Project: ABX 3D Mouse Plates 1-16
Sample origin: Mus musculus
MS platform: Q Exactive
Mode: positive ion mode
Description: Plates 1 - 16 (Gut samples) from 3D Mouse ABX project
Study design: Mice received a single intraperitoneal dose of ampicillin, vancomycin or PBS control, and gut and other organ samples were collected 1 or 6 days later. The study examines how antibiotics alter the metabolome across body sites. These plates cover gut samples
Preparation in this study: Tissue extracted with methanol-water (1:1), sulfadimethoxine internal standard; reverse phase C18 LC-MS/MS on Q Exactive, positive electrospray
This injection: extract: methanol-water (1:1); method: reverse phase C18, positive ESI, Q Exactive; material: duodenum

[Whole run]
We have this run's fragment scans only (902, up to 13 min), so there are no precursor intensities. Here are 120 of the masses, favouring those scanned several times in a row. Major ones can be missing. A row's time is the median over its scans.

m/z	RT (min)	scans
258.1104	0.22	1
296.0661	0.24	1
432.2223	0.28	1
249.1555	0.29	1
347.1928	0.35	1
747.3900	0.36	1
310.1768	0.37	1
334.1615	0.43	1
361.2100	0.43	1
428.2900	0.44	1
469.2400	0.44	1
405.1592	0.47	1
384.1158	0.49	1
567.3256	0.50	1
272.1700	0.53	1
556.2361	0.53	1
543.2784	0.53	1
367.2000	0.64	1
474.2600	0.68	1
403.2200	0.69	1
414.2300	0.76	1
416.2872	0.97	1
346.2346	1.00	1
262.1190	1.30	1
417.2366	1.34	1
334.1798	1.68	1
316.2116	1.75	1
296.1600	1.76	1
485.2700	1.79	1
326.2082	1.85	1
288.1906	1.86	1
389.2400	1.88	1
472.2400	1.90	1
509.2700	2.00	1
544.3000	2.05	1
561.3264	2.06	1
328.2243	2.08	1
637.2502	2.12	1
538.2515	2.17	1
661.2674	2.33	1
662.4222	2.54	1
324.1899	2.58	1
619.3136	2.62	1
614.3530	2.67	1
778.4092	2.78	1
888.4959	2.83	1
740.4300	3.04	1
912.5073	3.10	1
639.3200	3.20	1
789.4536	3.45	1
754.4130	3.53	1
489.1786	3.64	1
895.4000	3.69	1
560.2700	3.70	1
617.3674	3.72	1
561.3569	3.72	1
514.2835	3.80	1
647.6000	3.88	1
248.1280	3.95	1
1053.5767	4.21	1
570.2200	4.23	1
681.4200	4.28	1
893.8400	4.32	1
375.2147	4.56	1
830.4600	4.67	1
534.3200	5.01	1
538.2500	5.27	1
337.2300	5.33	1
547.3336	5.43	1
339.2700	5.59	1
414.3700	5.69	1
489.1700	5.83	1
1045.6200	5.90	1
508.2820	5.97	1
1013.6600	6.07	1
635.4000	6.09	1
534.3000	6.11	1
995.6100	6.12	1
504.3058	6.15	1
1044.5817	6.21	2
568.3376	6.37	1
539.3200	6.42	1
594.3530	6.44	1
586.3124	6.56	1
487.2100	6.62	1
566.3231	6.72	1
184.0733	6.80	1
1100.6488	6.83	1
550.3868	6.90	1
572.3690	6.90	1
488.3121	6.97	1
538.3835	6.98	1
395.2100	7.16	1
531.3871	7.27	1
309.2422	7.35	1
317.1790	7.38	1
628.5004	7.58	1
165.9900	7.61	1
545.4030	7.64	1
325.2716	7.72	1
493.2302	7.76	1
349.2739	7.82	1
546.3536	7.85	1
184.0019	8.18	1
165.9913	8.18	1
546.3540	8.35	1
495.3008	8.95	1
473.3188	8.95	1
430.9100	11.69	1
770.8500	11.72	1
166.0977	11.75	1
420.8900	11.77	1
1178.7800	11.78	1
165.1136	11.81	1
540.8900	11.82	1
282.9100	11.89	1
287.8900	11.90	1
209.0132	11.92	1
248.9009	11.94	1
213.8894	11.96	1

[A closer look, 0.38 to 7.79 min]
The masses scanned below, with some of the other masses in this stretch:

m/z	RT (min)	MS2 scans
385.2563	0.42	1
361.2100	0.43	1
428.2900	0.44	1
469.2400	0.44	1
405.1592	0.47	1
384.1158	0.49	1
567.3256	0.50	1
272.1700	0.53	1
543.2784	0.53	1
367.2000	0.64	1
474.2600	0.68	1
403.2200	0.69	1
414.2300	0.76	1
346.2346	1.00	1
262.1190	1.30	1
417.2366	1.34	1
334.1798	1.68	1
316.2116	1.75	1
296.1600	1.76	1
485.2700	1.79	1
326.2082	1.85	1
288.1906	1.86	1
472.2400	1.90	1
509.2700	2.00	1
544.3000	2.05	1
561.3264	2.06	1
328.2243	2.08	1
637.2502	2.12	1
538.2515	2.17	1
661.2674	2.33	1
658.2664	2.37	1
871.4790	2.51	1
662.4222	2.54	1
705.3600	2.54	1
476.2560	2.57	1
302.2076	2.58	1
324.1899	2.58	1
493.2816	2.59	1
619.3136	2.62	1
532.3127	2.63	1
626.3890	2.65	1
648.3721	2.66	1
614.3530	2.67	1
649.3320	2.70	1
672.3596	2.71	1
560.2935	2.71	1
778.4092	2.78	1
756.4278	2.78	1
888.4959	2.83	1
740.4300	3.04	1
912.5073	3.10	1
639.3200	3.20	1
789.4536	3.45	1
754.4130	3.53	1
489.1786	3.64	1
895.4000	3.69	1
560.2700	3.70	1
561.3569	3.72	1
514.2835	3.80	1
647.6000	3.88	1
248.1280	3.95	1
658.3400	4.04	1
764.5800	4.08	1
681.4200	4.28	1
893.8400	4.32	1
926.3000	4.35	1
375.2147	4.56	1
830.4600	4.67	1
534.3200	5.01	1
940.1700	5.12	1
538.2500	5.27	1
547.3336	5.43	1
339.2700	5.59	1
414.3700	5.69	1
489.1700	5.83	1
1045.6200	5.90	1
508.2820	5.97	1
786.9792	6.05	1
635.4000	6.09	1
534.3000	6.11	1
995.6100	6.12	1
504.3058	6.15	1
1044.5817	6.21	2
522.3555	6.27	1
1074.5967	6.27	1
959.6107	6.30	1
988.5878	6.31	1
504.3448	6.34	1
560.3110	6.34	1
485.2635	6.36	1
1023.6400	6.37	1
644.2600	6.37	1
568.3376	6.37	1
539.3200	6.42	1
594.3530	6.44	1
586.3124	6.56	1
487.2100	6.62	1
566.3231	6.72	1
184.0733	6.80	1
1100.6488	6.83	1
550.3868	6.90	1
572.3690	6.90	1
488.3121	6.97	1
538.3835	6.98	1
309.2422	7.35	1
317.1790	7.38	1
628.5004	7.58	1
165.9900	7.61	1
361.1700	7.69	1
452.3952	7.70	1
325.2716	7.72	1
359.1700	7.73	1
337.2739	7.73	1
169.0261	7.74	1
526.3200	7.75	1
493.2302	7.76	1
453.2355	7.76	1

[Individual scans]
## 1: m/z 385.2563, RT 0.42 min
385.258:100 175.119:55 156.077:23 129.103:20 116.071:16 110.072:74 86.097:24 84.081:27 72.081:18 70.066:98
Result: Level 3: C17H32N6O4 | [M+H]+ | CCC(C)C(N)C(=O)N1CCCC1C(=O)NC(CCCN=C(N)N)C(=O)O or isomer

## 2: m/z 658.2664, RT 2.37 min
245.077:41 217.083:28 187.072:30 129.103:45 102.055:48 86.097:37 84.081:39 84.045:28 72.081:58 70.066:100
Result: Formula candidates: C25H44N3O17+, score 0.20. Fragments with one fitting formula: 129.103 C6H13N2O+, 102.055 C4H8NO2+, 84.081 C5H10N+, 72.081 C4H10N+, 70.066 C4H8N+.

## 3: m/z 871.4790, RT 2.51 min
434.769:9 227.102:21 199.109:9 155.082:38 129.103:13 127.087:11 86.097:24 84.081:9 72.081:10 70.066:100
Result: Fragments with one fitting formula: 155.082 C7H11N2O2+, 129.103 C6H13N2O+, 127.087 C6H11N2O+, 86.097 C5H12N+, 70.066 C4H8N+.

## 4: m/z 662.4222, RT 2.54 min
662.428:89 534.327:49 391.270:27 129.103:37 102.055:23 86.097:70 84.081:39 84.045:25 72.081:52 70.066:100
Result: Fragments with one fitting formula: 129.103 C6H13N2O+, 86.097 C5H12N+, 84.081 C5H10N+, 72.081 C4H10N+, 70.066 C4H8N+.

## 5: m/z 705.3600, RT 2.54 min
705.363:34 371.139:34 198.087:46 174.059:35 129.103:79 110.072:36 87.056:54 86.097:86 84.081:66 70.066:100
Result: Fragments with one fitting formula: 129.103 C6H13N2O+, 87.056 C3H7N2O+, 86.097 C5H12N+, 84.081 C5H10N+, 70.066 C4H8N+.

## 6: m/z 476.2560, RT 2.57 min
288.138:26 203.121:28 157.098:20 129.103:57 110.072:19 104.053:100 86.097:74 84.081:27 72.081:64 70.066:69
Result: Likely formula C20H37N5O6S ([M+H]+, ion C20H38N5O6S+). A better scan would help confirm this.
Candidates for C20H37N5O6S [M+H]+, with the chance of each:
- CCC(C)C(N)C(=O)NC(CC(N)=O)C(=O)NC(C(=O)NC(CCSC)C(=O)O)C(C)C (in silico) (0.10)
- something else (0.90)

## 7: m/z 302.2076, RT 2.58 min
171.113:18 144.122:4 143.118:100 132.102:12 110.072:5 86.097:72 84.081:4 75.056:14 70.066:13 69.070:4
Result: Likely formula C14H27N3O4 ([M+H]+, ion C14H28N3O4+).
Candidates for C14H27N3O4 [M+H]+, with the chance of each:
- Gly-Ile-Ile, CCC(C)C(NC(=O)C(NC(=O)CN)C(C)CC)C(=O)O (0.17)
- Gly-Leu-Ile, CCC(C)C(NC(=O)C(CC(C)C)NC(=O)CN)C(=O)O (0.05)
- Gly-Ile-Leu, CCC(C)C(NC(=O)CN)C(=O)NC(CC(C)C)C(=O)O (0.04)
- something else (0.74)

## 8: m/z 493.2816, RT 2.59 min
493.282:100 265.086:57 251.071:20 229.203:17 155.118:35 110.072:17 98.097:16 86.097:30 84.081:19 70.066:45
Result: Elutes with scan 6, and the two masses fit one molecule, C20H37N5O6S, as [M+H]+ there and [M+NH4]+ here. Without that clue: Best ion formula, uncertain: C28H37N4O4+.
Candidates for C28H36N4O4 [M+H]+, with the chance of each:
- O=C1C2c3cc(ccc3OC2c2ccc(O)cc2)C2CC(O)=NCCCN1CCCCNCCCN2 (0.21)
- something else (0.79)

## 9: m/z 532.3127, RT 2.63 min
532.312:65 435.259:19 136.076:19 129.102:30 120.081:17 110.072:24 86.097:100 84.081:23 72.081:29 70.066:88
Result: Likely formula C25H43N5O6 ([M+Na]+, ion C25H43N5NaO6+).

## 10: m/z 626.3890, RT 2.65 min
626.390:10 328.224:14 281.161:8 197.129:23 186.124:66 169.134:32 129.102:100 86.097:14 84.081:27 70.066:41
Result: Likely formula C29H51N7O8 ([M+H]+, ion C29H52N7O8+).

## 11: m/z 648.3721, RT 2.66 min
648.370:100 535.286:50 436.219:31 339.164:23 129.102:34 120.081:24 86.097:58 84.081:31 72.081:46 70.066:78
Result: Comes out with scan 10, and the two masses fit one molecule, C29H51N7O8, as [M+H]+ there and [M+Na]+ here. That would make the ion C29H51N7NaO8+.

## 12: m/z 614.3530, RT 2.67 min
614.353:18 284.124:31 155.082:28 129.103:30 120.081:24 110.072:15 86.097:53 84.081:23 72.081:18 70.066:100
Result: Best ion formula, uncertain: C27H48N7O9+.

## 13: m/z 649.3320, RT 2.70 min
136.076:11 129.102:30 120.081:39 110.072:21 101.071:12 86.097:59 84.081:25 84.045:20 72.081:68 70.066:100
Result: Likely formula C29H44N8O9 ([M+H]+, ion C29H45N8O9+). A better scan would help confirm this.

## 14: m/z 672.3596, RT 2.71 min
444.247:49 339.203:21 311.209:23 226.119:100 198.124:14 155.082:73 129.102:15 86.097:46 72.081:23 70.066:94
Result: Best ion formula, uncertain: C29H50N7O11+.

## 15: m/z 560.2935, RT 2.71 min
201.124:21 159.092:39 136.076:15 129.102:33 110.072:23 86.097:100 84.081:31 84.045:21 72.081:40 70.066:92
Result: Composition C24H42N5O10+; not identified further. A better scan would help confirm this.

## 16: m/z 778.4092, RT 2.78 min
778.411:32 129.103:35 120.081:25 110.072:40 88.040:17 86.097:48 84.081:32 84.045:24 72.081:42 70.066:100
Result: Fragments with one fitting formula: 129.103 C6H13N2O+, 86.097 C5H12N+, 84.081 C5H10N+, 72.081 C4H10N+, 70.066 C4H8N+.

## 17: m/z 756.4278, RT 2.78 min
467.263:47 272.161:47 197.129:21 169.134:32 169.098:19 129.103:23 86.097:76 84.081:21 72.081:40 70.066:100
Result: Formula candidates: C37H62N3O13+, score 0.17. Fragments with one fitting formula: 169.134 C9H17N2O+, 129.103 C6H13N2O+, 86.097 C5H12N+, 72.081 C4H10N+, 70.066 C4H8N+.

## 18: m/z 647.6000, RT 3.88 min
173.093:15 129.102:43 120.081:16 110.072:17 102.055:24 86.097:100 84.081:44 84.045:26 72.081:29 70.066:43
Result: Fragments with one fitting formula: 129.102 C6H13N2O+, 86.097 C5H12N+, 84.081 C5H10N+, 72.081 C4H10N+, 70.066 C4H8N+.

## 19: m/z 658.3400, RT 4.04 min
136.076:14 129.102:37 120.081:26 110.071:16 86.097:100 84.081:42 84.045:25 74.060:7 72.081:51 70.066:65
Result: Fragments with one fitting formula: 129.102 C6H13N2O+, 86.097 C5H12N+, 84.081 C5H10N+, 72.081 C4H10N+, 70.066 C4H8N+.

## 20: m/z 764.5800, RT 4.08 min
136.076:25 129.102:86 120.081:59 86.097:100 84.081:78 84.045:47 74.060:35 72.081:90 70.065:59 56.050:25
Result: Fragments with one fitting formula: 129.102 C6H13N2O+, 86.097 C5H12N+, 84.081 C5H10N+, 72.081 C4H10N+, 70.065 C4H8N+.

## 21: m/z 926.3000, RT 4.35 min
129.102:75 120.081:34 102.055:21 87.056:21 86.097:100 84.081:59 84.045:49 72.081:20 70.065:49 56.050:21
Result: Fragments with one fitting formula: 129.102 C6H13N2O+, 86.097 C5H12N+, 84.081 C5H10N+, 84.045 C4H6NO+, 70.065 C4H8N+.

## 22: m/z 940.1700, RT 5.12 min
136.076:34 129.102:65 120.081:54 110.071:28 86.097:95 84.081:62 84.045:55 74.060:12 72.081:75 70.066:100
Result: Fragments with one fitting formula: 129.102 C6H13N2O+, 86.097 C5H12N+, 84.081 C5H10N+, 72.081 C4H10N+, 70.066 C4H8N+.

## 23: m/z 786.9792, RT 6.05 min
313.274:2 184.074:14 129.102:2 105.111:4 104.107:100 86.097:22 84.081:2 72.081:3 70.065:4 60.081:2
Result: Fragments with one fitting formula: 104.107 C5H14NO+, 86.097 C5H12N+.

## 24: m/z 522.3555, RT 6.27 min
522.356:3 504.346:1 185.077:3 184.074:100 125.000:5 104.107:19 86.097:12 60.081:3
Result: Level 3: LPC 18:1 | C26H52NO7P | [M+H]+.

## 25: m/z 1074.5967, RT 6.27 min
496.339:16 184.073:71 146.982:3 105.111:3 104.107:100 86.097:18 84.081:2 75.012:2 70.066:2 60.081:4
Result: Fragments with one fitting formula: 104.107 C5H14NO+, 86.097 C5H12N+.

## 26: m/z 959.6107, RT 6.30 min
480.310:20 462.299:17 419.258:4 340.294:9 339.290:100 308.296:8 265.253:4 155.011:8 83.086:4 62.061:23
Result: Best ion formula, uncertain: C46H93N2O14P2+.

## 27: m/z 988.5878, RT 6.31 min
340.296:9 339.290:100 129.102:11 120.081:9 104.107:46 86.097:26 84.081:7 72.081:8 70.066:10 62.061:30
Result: Fragments with one fitting formula: 120.081 C8H10N+, 104.107 C5H14NO+, 86.097 C5H12N+, 70.066 C4H8N+, 62.061 C2H8NO+.

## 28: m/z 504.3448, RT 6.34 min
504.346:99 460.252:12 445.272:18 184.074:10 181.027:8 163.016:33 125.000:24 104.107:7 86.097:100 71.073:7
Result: Best ion formula, uncertain: C26H51NO6P+.

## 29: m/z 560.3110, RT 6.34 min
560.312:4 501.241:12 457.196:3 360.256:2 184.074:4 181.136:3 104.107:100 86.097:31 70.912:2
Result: Elutes with scan 24, and the two masses fit one molecule, C26H52NO7P, as [M+H]+ there and [M+K]+ here. Probably LPC 18:1, C26H52NO7P, as [M+K]+.

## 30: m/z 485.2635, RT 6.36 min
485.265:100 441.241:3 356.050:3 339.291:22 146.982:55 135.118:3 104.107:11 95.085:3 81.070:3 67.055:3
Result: Best ion formula, uncertain: C23H43NaO7P+. This ion alone may not settle the call.

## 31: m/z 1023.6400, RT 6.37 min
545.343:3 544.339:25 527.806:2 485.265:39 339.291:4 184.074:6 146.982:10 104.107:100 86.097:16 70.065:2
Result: Fragments with one fitting formula: 104.107 C5H14NO+, 86.097 C5H12N+.

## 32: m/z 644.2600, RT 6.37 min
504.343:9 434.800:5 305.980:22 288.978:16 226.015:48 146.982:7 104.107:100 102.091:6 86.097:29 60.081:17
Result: Fragments with one fitting formula: 104.107 C5H14NO+, 102.091 C5H12NO+, 86.097 C5H12N+, 60.081 C3H10N+.

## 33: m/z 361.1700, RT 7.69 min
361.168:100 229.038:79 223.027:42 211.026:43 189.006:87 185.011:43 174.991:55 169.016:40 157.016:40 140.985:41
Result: Reads as nickel adduct ion (NiC17H35O2S+).

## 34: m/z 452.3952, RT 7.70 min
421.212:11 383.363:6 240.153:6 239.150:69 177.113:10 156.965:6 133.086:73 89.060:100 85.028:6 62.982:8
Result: Likely CCCCCCCCCCCCCCOCCOCCOCCOCCOCCO or a close isomer (C24H50O6, [M+NH4]+). Likely class: Organooxygen compounds.

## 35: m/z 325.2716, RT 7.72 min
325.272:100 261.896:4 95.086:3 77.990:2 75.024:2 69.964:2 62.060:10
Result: Fragments with one fitting formula: 95.086 C7H11+, 62.060 C2H8NO+.

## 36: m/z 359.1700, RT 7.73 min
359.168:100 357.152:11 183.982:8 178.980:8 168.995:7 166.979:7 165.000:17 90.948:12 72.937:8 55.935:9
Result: Reads as iron adduct ion (FeC17H35O2S+).

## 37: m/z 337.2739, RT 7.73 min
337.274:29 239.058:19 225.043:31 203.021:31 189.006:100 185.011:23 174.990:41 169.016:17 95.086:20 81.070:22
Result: Composition C21H37O3+; not identified further. A better scan would help confirm this. Some main peaks are unassigned, so the spectrum may be mixed.

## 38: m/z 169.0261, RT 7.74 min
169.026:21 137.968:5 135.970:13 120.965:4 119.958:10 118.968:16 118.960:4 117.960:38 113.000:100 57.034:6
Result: Likely formula C4H9O5P ([M+H]+, ion C4H10O5P+). A better scan would help confirm this.
Candidates for C4H9O5P [M+H]+, with the chance of each:
- methyl oxiran-2-ylmethyl hydrogen phosphate, COP(=O)(O)OCC1CO1 (0.12)
- COP1(=O)OCC(O)CO1 (0.03)
- something else (0.85)

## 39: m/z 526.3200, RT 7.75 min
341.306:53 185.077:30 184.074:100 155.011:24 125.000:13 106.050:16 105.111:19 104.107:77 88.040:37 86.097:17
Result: Fragments with one fitting formula: 106.050 C3H8NO3+, 104.107 C5H14NO+, 88.040 C3H6NO2+, 86.097 C5H12N+.

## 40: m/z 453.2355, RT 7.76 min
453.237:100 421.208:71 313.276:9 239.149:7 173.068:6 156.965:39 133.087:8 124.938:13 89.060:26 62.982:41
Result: Fragments with one fitting formula: 133.087 C6H13O3+, 89.060 C4H9O2+.

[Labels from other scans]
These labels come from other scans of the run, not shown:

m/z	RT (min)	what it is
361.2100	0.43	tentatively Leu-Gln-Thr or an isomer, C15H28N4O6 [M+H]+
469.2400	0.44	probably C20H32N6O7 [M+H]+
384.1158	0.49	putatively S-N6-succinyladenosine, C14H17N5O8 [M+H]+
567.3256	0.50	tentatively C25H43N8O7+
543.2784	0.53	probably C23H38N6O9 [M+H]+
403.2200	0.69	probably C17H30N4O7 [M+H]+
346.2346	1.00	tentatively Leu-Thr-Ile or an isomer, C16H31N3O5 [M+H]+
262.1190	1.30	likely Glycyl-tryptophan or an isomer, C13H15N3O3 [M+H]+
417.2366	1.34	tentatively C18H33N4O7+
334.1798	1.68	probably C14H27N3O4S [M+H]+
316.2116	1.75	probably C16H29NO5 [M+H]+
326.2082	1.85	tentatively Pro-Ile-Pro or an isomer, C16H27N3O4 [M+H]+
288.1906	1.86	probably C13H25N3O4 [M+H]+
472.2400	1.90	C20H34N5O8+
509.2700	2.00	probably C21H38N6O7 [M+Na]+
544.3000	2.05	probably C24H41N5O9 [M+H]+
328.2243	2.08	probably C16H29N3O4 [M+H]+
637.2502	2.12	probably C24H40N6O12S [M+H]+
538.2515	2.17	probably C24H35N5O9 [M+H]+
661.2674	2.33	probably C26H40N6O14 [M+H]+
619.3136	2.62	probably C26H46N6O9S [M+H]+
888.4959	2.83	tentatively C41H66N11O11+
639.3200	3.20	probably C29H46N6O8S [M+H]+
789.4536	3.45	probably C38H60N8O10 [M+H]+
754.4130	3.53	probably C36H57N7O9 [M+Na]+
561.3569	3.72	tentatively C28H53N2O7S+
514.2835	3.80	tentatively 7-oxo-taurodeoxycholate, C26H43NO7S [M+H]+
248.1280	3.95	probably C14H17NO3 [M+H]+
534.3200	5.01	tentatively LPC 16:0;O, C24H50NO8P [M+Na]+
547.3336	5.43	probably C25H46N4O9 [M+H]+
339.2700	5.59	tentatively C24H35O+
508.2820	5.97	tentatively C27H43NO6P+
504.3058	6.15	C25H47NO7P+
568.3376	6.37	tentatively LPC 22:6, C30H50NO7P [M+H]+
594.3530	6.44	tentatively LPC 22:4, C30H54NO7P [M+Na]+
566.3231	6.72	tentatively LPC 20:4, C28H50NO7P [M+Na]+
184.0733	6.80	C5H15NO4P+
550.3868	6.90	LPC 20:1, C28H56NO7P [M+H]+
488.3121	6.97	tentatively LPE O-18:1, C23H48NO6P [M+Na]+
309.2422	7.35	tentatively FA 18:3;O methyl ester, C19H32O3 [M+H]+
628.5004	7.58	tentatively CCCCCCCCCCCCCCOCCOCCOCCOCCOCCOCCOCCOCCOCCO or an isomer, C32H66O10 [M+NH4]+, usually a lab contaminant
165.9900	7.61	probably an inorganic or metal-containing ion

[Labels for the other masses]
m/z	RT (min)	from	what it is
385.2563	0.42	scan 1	tentatively CCC(C)C(N)C(=O)N1CCCC1C(=O)NC(CCCN=C(N)N)C(=O)O or an isomer, C17H32N6O4 [M+H]+
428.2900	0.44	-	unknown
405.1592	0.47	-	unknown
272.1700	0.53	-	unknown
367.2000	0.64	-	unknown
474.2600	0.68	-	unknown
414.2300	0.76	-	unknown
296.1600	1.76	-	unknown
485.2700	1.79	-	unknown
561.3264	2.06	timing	probably [M+NH4]+ of the molecule that gives 544.3000 (C24H41N5O9)
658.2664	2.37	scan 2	unknown
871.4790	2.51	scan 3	unknown
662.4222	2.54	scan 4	unknown
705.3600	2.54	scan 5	unknown
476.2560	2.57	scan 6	probably C20H37N5O6S [M+H]+
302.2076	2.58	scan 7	probably C14H27N3O4 [M+H]+
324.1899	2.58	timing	probably [M+Na]+ of the molecule that gives 302.2076 (C14H27N3O4)
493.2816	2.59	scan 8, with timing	tentatively C28H37N4O4+, though it may just be [M+NH4]+ of the molecule that gives 476.2560 (C20H37N5O6S)
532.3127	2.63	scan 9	probably C25H43N5O6 [M+Na]+
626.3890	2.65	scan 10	probably C29H51N7O8 [M+H]+
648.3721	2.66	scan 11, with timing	probably [M+Na]+ of the molecule that gives 626.3890 (C29H51N7O8)
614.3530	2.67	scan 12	tentatively C27H48N7O9+
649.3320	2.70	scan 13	probably C29H44N8O9 [M+H]+
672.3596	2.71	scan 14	tentatively C29H50N7O11+
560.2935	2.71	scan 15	probably C24H42N5O10+
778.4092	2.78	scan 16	unknown
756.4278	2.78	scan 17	unknown
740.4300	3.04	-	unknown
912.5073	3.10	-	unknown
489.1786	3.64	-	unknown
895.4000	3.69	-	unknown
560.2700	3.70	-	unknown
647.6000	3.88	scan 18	unknown
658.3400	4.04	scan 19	unknown
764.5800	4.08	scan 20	unknown
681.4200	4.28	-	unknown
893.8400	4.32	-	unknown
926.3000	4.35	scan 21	unknown
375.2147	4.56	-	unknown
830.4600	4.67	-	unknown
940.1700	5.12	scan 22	unknown
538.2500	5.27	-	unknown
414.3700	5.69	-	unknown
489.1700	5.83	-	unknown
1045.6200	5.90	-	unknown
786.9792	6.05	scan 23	unknown
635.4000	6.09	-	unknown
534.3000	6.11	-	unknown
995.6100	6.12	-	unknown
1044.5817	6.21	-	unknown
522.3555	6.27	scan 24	LPC 18:1, C26H52NO7P [M+H]+
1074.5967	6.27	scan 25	unknown
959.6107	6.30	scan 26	tentatively C46H93N2O14P2+
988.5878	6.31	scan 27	unknown
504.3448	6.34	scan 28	tentatively C26H51NO6P+
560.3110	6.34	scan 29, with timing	probably [M+K]+ of the molecule that gives 522.3555 (LPC 18:1)
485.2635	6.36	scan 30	tentatively C23H43NaO7P+
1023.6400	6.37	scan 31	unknown
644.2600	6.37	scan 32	unknown
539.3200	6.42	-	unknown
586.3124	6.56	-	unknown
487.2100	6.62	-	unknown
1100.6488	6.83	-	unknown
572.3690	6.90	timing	probably [M+Na]+ of the molecule that gives 550.3868 (LPC 20:1)
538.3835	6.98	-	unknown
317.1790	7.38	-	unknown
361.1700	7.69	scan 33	probably a nickel adduct ion
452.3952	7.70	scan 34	likely CCCCCCCCCCCCCCOCCOCCOCCOCCOCCO or an isomer, C24H50O6 [M+NH4]+, usually a lab contaminant
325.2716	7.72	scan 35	unknown
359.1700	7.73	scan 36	probably an iron adduct ion
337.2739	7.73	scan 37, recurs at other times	probably C21H37O3+ (the spectrum may be mixed) (perhaps background, or a peak's tail)
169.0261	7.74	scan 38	probably C4H9O5P [M+H]+
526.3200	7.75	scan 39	unknown
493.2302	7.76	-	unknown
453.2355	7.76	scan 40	unknown

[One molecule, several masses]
- At 2.05 min, 2 masses probably come from one molecule, C24H41N5O9: 544.3000 [M+H]+ and 561.3264 [M+NH4]+.
- At 2.58 min, 2 masses probably come from one molecule, C14H27N3O4: 302.2076 [M+H]+ and 324.1899 [M+Na]+.
- At 2.65 min, 2 masses probably come from one molecule, C29H51N7O8: 626.3890 [M+H]+ and 648.3721 [M+Na]+.
- At 6.27 min, 2 masses probably come from one molecule, LPC 18:1 (C26H52NO7P): 522.3555 [M+H]+ and 560.3110 [M+K]+.
- At 6.90 min, 2 masses probably come from one molecule, LPC 20:1 (C28H56NO7P): 550.3868 [M+H]+ and 572.3690 [M+Na]+.